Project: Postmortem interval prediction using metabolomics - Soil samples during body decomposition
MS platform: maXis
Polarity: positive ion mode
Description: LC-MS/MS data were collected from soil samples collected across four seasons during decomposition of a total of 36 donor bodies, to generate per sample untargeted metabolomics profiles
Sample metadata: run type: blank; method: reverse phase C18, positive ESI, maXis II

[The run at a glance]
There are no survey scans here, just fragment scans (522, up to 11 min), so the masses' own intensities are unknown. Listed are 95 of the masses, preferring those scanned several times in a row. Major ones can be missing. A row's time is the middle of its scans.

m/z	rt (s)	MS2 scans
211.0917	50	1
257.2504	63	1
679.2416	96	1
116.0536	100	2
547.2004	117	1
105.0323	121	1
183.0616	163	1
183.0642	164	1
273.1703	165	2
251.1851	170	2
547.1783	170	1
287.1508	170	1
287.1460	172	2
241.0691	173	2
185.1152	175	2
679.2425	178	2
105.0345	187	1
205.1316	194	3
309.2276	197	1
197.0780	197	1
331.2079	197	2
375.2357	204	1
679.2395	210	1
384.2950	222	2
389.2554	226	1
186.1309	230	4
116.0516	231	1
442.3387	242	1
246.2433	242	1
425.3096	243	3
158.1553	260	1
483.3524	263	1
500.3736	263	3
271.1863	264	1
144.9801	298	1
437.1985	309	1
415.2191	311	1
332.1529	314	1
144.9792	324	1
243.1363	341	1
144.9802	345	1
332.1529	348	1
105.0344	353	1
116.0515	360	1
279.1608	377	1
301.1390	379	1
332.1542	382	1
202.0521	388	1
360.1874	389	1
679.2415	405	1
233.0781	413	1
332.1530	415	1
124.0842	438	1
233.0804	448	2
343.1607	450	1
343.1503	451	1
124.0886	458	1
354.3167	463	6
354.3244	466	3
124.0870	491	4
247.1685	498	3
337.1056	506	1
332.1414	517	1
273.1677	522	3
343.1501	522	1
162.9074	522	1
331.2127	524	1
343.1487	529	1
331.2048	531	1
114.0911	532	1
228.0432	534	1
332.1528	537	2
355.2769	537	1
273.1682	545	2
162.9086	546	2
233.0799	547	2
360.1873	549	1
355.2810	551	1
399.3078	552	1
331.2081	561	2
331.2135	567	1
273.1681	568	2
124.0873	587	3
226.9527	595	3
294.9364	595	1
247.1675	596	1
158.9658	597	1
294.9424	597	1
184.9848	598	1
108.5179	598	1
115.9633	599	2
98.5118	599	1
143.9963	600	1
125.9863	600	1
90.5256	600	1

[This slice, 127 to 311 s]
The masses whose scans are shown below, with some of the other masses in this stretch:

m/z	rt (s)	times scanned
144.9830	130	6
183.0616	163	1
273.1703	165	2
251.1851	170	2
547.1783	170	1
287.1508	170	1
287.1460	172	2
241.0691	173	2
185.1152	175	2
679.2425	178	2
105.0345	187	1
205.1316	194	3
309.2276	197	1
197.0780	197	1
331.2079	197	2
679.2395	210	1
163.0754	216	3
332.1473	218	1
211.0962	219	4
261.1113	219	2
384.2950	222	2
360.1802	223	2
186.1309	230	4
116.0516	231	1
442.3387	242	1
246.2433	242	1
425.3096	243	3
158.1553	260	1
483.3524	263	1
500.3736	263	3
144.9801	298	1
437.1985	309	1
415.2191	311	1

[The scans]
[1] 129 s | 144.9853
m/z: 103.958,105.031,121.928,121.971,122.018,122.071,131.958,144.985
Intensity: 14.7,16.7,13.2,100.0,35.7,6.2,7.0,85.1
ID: Likely inorganic or metal-containing ion. A better scan would help confirm this.

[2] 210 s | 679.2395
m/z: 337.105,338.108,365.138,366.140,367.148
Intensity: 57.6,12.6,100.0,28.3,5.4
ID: Candidate ion formulas, none certain: C29H43O18+, score 0.35.

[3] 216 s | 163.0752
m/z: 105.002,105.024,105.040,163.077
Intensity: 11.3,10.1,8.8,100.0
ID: Ion formula probably C10H11O2+. A better scan would help confirm this.

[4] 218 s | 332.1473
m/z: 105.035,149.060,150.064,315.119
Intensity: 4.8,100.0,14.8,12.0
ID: Ion formula C18H22NO5+; adduct and structure open. A better scan would help confirm this.
Peak formulas, by exact mass: 315.119 C18H19O5+ (NH3 lost); 149.060 C9H9O2+ (C9H13NO3 lost); 105.035 C7H5O+

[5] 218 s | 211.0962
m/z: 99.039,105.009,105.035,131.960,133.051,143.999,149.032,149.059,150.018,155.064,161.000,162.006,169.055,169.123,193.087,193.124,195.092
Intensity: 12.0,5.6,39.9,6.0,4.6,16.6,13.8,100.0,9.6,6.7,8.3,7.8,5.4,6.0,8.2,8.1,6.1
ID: [M+H]+ of C11H14O4, probably 2-(2-Hydroxyethoxy)ethyl benzoate, O=C(OCCOCCO)c1ccccc1. A better scan would help confirm this.
Peak formulas, by exact mass: 193.087 C11H13O3+ (H2O lost); 149.059 C9H9O2+ (*CCOC(=O)c1ccccc1); 133.051 C5H9O4+ (*C(=O)OCCOCCO); 105.035 C7H5O+ benzoyl
Structure candidates for C11H14O4 [M+H]+, most likely first: 2-(2-Hydroxyethoxy)ethyl benzoate, O=C(OCCOCCO)c1ccccc1 0.71; not listed 0.29

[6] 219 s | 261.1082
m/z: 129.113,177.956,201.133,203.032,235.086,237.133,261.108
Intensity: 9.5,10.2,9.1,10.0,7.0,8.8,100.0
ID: Ion formula probably C13H18NaO4+. Another ion of the same compound would help confirm this.

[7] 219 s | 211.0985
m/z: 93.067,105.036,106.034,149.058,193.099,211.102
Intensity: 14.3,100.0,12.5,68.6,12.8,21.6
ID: Ion formula C11H15O4+; adduct and structure open. A better scan would help confirm this. Some main peaks are unassigned, so the spectrum may be mixed.

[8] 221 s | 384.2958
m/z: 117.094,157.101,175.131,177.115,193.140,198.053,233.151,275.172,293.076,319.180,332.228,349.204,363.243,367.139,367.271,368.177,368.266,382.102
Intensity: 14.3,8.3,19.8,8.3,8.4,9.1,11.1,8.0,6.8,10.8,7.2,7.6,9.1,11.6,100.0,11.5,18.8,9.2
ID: Precursor loses NH3 to 367.271.

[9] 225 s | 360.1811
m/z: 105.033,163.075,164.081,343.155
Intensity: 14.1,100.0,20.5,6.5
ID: Ion formula probably C20H26NO5+. A better scan would help confirm this.
Peak formulas, by exact mass: 343.155 C20H23O5+ (NH3 lost); 163.075 C10H11O2+ (C10H15NO3 lost); 105.033 C7H5O+

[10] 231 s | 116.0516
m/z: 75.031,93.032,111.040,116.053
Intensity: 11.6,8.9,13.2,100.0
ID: Ion formula probably C5H10NS+. A better scan would help confirm this.

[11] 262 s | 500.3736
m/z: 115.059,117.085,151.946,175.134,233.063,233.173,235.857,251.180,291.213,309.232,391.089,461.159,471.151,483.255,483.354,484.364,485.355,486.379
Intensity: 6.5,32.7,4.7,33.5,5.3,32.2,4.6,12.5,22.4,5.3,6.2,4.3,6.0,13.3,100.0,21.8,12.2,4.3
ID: [M+NH4]+ of C24H50O9; probably PPG (8), CC(O)COC(C)COC(C)COC(C)COC(C)COC(C)COC(C)COC(C)CO or a near isomer. A better scan would help confirm this.
Peak formulas, by exact mass: 483.354 C24H51O9+ (NH3 lost); 251.180 C19H23+; 233.173 C12H25O4+; 175.134 C9H19O3+
Structure candidates for C24H50O9 [M+NH4]+, most likely first: PPG (8), CC(O)COC(C)COC(C)COC(C)COC(C)COC(C)COC(C)COC(C)CO 0.41; CC(O)COC(C)COC(C)COC(C)COCC(C)OCC(C)OCC(C)OCC(C)O 0.07; OCCCOCCCOCCCOCCCOCCCOCCCOCCCOCCCO 0.03; not listed 0.49

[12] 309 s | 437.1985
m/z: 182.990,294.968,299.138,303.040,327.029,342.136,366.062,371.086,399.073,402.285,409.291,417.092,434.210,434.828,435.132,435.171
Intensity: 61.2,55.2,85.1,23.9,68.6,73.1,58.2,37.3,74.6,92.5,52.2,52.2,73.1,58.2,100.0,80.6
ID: Ion formula probably C24H31ClN2NaO2+. Another ion of the same compound would help confirm this.

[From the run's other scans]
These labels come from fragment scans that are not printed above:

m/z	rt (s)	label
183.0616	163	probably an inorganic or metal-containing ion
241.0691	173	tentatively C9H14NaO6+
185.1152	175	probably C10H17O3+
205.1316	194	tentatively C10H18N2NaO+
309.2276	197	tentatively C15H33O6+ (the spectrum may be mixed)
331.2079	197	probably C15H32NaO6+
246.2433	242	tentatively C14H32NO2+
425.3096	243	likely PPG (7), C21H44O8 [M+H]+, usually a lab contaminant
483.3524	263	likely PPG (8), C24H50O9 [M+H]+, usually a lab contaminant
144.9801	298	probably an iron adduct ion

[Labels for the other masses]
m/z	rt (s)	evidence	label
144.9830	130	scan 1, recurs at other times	probably an inorganic or metal-containing ion (perhaps background, or a peak's tail)
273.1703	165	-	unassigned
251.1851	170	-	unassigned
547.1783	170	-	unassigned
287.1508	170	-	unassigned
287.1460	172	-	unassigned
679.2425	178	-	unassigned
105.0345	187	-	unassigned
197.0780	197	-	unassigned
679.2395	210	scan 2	unassigned
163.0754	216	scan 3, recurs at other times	tentatively C10H11O2+ (perhaps background, or a peak's tail)
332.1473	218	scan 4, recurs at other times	probably C18H22NO5+ (perhaps background, or a peak's tail)
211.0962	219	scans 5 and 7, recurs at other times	likely 2-(2-Hydroxyethoxy)ethyl benzoate, C11H14O4 [M+H]+, usually a lab contaminant (perhaps background, or a peak's tail)
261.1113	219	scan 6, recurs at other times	tentatively C13H18NaO4+ (perhaps background, or a peak's tail)
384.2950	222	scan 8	unassigned
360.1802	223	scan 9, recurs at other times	tentatively C20H26NO5+ (perhaps background, or a peak's tail)
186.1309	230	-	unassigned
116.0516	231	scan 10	tentatively C5H10NS+
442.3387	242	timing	probably [M+NH4]+ of the molecule that gives 425.3096 (likely PPG (7)), usually a lab contaminant
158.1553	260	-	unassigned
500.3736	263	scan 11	likely PPG (8) or an isomer, C24H50O9 [M+NH4]+, usually a lab contaminant
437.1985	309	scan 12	tentatively C24H31ClN2NaO2+
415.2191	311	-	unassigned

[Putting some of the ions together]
- At 243 s, 2 masses probably come from one molecule, likely PPG (7) (C21H44O8), usually a lab contaminant: 425.3096 [M+H]+ and 442.3387 [M+NH4]+.